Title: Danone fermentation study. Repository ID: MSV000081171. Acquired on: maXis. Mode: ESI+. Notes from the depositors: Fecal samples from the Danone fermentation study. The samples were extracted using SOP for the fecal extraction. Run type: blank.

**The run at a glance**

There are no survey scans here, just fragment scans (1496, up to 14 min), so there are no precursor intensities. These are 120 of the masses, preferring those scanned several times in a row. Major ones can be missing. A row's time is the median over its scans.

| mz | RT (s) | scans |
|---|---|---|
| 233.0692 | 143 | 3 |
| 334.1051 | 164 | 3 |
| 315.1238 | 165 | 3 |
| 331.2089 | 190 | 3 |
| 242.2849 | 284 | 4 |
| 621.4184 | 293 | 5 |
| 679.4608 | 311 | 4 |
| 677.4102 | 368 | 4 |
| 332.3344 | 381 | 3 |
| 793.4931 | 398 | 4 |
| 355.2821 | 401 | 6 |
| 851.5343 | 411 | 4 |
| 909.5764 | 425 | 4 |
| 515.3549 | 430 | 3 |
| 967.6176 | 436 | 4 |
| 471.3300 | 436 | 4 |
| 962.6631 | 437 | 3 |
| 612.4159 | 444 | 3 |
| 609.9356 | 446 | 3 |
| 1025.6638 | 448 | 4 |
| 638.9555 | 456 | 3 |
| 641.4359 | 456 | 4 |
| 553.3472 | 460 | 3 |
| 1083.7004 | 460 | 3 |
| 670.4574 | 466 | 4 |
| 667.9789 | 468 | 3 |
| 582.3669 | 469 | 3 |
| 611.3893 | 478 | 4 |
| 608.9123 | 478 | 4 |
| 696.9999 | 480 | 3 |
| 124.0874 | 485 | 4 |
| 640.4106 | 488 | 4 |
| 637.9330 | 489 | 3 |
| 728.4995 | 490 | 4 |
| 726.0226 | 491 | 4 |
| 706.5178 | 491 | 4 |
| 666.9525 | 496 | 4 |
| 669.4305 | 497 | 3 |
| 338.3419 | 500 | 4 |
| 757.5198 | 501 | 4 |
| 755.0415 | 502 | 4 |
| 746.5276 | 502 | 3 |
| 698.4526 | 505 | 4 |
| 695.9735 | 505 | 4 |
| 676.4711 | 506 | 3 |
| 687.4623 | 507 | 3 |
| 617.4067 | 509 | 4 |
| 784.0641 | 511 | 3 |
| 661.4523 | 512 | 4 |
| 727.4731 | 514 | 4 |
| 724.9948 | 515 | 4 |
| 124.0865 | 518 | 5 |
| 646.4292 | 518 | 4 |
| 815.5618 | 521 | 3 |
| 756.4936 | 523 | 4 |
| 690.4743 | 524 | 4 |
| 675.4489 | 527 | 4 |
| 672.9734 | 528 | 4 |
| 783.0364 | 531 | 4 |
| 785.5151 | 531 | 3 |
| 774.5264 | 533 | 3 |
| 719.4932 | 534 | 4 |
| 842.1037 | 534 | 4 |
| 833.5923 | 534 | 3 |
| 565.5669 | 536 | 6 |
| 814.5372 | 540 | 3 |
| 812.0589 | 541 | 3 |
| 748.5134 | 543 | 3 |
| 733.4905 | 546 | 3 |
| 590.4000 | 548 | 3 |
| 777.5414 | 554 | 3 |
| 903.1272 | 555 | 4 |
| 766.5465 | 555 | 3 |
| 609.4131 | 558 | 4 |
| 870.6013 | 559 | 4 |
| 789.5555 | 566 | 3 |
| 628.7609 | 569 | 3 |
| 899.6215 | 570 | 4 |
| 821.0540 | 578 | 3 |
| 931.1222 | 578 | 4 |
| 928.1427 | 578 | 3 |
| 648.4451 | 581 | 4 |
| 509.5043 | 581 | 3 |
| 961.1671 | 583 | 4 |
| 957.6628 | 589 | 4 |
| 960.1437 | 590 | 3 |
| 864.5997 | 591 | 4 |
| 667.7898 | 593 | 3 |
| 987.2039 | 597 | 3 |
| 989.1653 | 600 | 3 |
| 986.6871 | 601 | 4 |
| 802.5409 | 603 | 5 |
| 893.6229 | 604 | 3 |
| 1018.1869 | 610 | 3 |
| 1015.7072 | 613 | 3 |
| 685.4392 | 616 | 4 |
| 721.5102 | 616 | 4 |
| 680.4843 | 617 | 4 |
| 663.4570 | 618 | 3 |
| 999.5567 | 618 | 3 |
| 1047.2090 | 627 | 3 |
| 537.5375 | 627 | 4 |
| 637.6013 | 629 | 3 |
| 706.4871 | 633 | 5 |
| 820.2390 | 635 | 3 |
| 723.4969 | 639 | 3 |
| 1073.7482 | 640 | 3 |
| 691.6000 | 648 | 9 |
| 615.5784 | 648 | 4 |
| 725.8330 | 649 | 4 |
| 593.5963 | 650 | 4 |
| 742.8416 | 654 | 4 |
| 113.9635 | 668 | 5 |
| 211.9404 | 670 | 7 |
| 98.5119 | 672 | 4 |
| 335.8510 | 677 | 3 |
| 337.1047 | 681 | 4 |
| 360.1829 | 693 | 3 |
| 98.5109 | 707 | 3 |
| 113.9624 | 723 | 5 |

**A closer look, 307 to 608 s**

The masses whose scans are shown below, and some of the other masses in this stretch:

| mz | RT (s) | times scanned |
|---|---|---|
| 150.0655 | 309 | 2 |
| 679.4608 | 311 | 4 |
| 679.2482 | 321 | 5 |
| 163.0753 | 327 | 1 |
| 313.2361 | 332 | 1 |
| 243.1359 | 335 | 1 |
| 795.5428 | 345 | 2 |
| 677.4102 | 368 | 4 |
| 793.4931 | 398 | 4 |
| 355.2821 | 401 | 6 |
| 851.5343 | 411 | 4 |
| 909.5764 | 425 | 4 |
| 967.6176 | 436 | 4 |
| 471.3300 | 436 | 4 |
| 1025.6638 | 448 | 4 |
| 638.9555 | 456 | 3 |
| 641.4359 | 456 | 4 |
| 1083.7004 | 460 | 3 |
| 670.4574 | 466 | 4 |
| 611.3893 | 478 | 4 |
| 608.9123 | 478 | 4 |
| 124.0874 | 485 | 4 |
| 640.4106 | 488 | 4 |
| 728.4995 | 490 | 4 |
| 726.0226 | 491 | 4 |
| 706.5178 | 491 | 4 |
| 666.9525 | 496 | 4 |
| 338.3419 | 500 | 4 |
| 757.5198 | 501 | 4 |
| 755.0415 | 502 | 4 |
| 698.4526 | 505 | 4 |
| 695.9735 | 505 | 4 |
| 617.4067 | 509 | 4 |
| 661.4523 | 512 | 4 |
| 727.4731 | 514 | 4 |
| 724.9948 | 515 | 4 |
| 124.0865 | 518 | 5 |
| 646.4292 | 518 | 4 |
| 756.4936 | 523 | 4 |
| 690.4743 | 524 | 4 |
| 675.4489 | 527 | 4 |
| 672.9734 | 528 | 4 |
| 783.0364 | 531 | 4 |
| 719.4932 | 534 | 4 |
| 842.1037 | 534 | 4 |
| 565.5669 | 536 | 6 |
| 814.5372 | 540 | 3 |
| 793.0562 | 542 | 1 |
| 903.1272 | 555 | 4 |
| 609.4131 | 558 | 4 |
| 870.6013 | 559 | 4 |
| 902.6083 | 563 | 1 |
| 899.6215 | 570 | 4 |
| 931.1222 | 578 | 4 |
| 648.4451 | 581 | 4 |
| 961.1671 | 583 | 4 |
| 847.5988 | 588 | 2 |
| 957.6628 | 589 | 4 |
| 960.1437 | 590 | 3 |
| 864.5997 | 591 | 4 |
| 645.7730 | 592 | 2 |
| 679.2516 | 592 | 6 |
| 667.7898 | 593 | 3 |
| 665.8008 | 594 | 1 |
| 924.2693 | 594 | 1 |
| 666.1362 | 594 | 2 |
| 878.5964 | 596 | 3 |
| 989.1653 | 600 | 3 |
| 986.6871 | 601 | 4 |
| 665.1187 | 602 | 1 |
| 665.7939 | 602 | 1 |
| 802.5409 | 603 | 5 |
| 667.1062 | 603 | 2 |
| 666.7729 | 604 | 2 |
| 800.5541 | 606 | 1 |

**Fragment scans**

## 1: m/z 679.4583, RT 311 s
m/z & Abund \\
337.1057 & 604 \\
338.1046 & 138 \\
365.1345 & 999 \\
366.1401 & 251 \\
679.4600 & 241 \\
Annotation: Tentative composition C33H68NaO12+. Another ion of the same compound would help confirm this.

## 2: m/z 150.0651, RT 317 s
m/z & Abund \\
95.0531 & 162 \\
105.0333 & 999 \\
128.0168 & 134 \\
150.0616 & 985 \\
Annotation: Tentative composition C7H8N3O+. A better scan would help confirm this.

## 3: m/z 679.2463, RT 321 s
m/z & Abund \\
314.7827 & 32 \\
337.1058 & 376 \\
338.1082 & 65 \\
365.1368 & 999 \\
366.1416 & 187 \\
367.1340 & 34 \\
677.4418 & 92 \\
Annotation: Tentative formulas, best first: C29H43O18+ 0.43. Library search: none.

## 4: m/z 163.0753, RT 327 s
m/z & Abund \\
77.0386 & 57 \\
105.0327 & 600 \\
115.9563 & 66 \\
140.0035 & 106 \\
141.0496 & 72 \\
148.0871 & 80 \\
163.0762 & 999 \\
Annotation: Likely formula C10H10O2 ([M+H]+, ion C10H11O2+). (p = 0.85).
Fragment ions:
- m/z 77.0386 C6H5+
- m/z 105.0327 C7H5O+
- m/z 163.0762 precursor
Structure candidates for C10H10O2 [M+H]+, most likely first:
- 0.22 [6-(2-methoxyethenyl)cyclohexa-2,4-dien-1-ylidene]methanone, COC=CC1C=CC=CC1=C=O
- 0.16 Benzoylacetone, CC(=O)CC(=O)c1ccccc1
- 0.11 3-methyl-2,4-benzodioxepine, CC1OC=c2ccccc2=CO1
- 0.08 Allyl benzoate, C=CCOC(=O)c1ccccc1
- 0.43 not listed

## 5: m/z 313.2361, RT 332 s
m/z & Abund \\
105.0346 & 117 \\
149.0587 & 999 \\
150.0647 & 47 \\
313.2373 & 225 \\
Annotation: Tentative composition C18H33O4+. A better scan would help confirm this. (p = 0.84).
Fragment ions:
- m/z 149.0587 C9H9O2+
- m/z 313.2373 precursor

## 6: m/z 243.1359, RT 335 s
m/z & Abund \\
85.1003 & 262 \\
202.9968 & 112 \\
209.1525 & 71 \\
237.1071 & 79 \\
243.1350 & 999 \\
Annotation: Tentative composition C14H20NaO2+.

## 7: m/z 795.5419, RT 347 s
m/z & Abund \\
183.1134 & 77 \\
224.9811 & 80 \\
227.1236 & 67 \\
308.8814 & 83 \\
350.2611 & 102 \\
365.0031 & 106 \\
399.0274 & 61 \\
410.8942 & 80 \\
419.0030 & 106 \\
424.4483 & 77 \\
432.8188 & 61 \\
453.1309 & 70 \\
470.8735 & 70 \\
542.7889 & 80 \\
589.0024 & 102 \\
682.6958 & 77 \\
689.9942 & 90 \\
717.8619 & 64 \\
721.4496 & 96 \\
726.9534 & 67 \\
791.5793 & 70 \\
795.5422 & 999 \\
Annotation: Tentative composition C39H80NaO14+. Another ion of the same compound would help confirm this.

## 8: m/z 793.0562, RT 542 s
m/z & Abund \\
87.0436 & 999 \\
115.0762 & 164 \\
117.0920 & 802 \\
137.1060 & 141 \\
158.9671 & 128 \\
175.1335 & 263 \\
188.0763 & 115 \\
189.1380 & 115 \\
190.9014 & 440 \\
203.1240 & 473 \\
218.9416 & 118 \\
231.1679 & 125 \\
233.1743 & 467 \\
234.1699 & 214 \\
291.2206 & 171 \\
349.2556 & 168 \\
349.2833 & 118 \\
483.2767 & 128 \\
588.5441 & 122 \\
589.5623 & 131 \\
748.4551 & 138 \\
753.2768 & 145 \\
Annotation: Low-mass fragments fit 87.0436 C4H7O2+. Formula: undetermined. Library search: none.

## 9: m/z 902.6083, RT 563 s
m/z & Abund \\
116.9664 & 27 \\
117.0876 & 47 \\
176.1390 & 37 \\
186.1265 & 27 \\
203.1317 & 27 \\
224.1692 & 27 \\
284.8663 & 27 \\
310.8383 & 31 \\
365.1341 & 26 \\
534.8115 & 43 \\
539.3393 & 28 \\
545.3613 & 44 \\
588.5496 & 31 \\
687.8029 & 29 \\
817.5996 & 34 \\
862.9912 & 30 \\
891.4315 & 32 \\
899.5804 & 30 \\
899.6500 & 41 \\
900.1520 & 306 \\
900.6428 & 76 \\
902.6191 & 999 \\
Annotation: Formula: undetermined. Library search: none.

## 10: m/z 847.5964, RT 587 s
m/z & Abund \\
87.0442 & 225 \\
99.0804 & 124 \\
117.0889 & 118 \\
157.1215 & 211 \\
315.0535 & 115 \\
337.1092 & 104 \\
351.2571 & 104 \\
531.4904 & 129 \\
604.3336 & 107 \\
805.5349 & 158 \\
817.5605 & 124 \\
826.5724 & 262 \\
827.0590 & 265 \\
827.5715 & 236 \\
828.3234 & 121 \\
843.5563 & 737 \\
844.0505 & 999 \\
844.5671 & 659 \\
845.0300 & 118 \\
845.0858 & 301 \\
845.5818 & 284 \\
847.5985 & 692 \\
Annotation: Low-mass fragments fit 99.0804 C6H11O+, 87.0442 C4H7O2+. Formula: undetermined. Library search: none.

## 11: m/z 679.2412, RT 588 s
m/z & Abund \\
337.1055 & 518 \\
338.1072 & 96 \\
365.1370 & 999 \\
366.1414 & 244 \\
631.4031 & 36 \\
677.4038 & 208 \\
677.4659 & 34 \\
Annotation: Tentative composition C35H35N8O5S+. A better scan would help confirm this. (p = 0.60).
Structure candidates for C35H34N8O5S [M+H]+, most likely first:
- 0.11 [C-]#[N+]C(=Cc1cc2c(s1)-c1ccc(N(C)CCOC(=O)NCc3ccc(COc4nc(N)nc5nc[nH]c45)cc3)cc1C2(C)C)C(=O)OC
- 0.06 COC(=O)C(C#N)=Cc1cc2c(s1)-c1ccc(N(C)CCOC(=O)NCc3ccc(COc4nc(N)nc5nc[nH]c45)cc3)cc1C2(C)C
- 0.83 not listed

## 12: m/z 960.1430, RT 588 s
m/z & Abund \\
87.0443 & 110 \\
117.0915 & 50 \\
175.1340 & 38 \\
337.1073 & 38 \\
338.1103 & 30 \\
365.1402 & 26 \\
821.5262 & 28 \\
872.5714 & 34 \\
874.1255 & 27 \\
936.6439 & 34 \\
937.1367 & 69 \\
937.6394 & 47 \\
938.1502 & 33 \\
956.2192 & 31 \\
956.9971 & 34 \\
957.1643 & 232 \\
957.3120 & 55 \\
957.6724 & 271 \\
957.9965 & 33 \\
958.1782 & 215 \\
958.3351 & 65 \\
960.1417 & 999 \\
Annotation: Low-mass fragments fit 117.0915 C6H13O2+, 87.0443 C4H7O2+. Formula: undetermined. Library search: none.

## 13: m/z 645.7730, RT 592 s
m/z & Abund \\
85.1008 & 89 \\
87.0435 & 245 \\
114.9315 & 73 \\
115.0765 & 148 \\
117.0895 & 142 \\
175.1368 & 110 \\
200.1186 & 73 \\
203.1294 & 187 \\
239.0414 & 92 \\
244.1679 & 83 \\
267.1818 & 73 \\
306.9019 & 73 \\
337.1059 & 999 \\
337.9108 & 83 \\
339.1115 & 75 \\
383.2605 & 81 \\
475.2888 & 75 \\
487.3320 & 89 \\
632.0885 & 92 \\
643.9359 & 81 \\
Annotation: Low-mass fragments fit 87.0435 C4H7O2+, 85.1008 C6H13+. Formula: undetermined. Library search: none.

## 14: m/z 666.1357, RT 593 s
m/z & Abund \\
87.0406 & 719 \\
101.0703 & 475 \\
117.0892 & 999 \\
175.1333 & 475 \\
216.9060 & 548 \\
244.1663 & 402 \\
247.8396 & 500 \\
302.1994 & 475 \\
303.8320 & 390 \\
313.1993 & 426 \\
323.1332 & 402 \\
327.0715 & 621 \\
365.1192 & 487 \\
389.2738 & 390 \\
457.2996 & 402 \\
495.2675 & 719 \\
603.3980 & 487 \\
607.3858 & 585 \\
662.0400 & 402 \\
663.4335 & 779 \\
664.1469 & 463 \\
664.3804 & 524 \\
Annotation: Tentative composition C21H30N7O14P2+. A better scan would help confirm this. Much of the strong signal is not assigned to this ion.

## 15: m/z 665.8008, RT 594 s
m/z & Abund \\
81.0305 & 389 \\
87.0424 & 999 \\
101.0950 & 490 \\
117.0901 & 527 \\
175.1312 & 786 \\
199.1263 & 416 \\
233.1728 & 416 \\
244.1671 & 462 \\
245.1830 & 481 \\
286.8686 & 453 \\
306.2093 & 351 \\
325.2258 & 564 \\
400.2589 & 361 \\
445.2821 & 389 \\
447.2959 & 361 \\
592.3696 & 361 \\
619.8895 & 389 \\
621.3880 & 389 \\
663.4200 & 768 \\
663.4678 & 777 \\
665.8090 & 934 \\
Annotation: Likely inorganic or metal-containing ion. A better scan would help confirm this. (p = 0.72)

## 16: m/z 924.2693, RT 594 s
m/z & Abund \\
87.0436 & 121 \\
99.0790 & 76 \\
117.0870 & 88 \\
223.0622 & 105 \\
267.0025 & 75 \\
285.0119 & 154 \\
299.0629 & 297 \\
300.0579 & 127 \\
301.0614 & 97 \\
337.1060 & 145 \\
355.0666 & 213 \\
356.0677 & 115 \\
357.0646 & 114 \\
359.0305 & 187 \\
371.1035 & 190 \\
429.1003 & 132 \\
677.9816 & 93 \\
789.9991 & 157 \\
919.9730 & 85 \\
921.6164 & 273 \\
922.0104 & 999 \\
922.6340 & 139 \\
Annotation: Likely siloxane background ion. A better scan would help confirm this. (p = 0.93)

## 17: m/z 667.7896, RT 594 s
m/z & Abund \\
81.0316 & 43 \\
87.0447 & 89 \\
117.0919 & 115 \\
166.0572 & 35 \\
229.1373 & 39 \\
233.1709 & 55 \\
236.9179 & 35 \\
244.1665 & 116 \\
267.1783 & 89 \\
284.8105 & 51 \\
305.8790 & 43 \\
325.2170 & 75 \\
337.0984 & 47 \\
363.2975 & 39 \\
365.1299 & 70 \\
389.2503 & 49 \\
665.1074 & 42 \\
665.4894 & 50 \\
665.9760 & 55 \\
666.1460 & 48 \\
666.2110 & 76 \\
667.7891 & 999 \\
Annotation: Likely inorganic or metal-containing ion. A better scan would help confirm this. (p = 0.78)

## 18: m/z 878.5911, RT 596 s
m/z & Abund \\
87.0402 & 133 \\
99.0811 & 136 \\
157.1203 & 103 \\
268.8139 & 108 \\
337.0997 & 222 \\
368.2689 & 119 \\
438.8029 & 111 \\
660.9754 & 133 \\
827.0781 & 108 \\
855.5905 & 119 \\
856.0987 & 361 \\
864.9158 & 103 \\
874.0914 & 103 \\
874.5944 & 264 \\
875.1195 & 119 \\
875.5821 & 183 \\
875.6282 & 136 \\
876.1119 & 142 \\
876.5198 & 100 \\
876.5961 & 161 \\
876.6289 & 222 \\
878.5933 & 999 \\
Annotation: Low-mass fragments fit 99.0811 C6H11O+. Formula: undetermined. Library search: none.

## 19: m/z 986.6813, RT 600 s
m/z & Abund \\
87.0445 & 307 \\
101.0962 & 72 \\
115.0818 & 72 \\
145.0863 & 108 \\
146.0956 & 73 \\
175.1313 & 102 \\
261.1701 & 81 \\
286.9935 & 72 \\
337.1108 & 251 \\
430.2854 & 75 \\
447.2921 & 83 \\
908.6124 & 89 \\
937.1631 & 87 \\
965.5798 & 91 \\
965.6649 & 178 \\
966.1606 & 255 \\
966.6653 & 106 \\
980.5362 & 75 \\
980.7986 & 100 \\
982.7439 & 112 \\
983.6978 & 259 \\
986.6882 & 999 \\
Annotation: Low-mass fragments fit 146.0956 C10H12N+, 145.0863 C7H13O3+, 101.0962 C6H13O+, 87.0445 C4H7O2+. Formula: undetermined. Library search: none.

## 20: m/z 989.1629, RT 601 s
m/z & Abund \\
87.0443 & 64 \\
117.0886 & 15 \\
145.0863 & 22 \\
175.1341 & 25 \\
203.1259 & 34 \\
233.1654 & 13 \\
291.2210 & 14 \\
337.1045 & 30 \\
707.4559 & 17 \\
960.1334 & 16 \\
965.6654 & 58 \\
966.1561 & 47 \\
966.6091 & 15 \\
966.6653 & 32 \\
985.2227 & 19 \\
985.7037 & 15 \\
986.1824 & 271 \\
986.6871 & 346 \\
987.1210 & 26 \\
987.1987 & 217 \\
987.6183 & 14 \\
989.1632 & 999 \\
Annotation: Low-mass fragments fit 145.0863 C7H13O3+, 87.0443 C4H7O2+. Formula: undetermined. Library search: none.

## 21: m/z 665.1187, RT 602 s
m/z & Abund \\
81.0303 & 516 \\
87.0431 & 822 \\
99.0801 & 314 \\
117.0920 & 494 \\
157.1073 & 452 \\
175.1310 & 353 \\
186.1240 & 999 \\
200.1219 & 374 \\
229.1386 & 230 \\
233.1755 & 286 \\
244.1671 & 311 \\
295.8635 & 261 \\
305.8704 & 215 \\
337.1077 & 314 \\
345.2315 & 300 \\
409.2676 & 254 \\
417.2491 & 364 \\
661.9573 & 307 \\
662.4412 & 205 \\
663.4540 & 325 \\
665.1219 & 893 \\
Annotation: Low-mass fragments fit 157.1073 C6H13N4O+, 87.0431 C4H7O2+. Formula: undetermined. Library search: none.

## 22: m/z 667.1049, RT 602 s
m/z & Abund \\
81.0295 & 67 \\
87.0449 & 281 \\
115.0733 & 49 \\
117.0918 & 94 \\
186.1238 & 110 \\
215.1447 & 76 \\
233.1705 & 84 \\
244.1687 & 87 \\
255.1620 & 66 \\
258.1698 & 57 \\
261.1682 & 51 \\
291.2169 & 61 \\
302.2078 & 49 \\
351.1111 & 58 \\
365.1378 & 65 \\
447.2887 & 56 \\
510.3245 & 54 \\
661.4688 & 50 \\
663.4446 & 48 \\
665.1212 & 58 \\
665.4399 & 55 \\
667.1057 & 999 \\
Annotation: Likely inorganic or metal-containing ion. A better scan would help confirm this. (p = 0.78)

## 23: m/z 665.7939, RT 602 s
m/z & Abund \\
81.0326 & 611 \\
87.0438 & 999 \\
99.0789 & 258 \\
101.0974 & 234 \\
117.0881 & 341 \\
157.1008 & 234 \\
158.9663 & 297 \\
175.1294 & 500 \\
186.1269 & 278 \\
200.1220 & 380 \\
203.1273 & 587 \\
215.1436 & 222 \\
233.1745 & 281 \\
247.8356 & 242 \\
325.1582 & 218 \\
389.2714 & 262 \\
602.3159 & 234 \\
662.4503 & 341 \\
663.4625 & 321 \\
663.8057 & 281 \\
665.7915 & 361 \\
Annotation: Likely inorganic or metal-containing ion. A better scan would help confirm this. (p = 0.77)

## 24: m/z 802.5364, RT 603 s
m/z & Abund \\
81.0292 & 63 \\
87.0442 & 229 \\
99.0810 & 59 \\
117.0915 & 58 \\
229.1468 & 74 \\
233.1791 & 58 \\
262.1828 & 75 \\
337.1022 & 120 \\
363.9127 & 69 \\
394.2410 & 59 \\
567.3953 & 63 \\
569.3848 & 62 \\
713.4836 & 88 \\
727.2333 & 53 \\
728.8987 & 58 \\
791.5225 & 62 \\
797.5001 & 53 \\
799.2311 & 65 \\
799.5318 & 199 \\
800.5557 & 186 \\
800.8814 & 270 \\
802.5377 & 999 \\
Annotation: Low-mass fragments fit 117.0915 C6H13O2+, 99.0810 C6H11O+, 87.0442 C4H7O2+. Formula: undetermined. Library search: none.

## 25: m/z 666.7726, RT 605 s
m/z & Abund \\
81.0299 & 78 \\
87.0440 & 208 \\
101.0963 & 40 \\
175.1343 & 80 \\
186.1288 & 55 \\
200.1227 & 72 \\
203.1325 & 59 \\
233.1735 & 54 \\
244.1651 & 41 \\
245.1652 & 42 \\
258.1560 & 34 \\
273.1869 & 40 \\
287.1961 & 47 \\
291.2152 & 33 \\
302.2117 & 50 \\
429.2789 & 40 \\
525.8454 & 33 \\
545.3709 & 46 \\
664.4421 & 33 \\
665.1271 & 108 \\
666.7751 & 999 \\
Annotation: Likely inorganic or metal-containing ion. A better scan would help confirm this. (p = 0.75)

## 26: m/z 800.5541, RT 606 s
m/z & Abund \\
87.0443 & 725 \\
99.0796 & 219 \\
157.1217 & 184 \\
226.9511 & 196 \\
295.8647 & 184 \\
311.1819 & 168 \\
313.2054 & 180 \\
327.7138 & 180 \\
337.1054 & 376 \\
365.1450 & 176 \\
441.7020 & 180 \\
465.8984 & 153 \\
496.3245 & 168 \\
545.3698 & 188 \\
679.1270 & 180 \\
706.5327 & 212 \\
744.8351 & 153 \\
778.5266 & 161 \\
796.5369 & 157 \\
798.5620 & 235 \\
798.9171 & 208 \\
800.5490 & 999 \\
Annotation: Low-mass fragments fit 87.0443 C4H7O2+. Formula: undetermined. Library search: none.

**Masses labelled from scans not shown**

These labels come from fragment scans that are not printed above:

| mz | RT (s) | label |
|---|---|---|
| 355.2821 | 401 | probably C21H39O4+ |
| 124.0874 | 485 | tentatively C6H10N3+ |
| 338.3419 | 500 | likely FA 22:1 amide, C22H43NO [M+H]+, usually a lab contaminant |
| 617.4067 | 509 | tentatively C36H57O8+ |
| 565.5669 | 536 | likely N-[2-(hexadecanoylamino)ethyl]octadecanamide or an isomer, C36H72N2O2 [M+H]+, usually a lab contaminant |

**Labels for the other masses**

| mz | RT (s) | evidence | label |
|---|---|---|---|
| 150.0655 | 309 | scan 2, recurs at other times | tentatively C7H8N3O+ (perhaps background, or a peak's tail) |
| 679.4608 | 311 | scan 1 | tentatively C33H68NaO12+ |
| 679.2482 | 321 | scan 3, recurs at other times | no label (perhaps background, or a peak's tail) |
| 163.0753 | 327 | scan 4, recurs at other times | probably C10H10O2 [M+H]+ (perhaps background, or a peak's tail) |
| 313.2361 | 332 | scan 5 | tentatively C18H33O4+ |
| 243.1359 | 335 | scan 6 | tentatively C14H20NaO2+ |
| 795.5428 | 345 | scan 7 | tentatively C39H80NaO14+ |
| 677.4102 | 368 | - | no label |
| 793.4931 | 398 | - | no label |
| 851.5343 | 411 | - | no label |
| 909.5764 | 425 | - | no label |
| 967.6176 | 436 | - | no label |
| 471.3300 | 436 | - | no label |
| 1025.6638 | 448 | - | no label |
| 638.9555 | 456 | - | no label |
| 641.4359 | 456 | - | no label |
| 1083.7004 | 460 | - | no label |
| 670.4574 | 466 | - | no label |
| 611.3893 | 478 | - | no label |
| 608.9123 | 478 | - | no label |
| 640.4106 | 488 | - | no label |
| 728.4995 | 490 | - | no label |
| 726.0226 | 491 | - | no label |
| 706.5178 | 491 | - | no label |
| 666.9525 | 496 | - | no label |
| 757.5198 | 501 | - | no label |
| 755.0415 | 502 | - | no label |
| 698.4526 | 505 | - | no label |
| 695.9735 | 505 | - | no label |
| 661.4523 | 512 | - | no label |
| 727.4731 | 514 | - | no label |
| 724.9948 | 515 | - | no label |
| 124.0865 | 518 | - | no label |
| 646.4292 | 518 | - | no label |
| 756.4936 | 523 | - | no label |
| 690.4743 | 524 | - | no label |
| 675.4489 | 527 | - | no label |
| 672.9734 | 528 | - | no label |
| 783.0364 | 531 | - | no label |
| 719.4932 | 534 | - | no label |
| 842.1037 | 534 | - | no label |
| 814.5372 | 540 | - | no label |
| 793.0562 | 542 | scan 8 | no label |
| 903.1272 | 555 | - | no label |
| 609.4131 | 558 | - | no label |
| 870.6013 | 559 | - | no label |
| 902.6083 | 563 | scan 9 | no label |
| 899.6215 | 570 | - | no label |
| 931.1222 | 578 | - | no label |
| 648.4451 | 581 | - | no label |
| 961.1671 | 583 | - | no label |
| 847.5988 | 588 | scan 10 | no label |
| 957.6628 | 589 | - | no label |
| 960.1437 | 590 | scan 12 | no label |
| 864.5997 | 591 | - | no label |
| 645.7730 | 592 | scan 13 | no label |
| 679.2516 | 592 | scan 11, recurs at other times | tentatively C35H35N8O5S+ (perhaps background, or a peak's tail) |
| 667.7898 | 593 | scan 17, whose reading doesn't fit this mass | no label |
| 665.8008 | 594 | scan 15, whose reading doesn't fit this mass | no label |
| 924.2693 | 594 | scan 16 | probably a siloxane background ion |
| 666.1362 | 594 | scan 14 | tentatively C21H30N7O14P2+ (the spectrum may be mixed) |
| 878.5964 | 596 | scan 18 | no label |
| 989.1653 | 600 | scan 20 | no label |
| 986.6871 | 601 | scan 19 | no label |
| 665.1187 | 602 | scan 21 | no label |
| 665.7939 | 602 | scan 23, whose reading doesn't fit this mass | no label |
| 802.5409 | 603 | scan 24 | no label |
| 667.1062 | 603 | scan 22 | probably an inorganic or metal-containing ion |
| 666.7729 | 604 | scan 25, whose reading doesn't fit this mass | no label |
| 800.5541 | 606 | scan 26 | no label |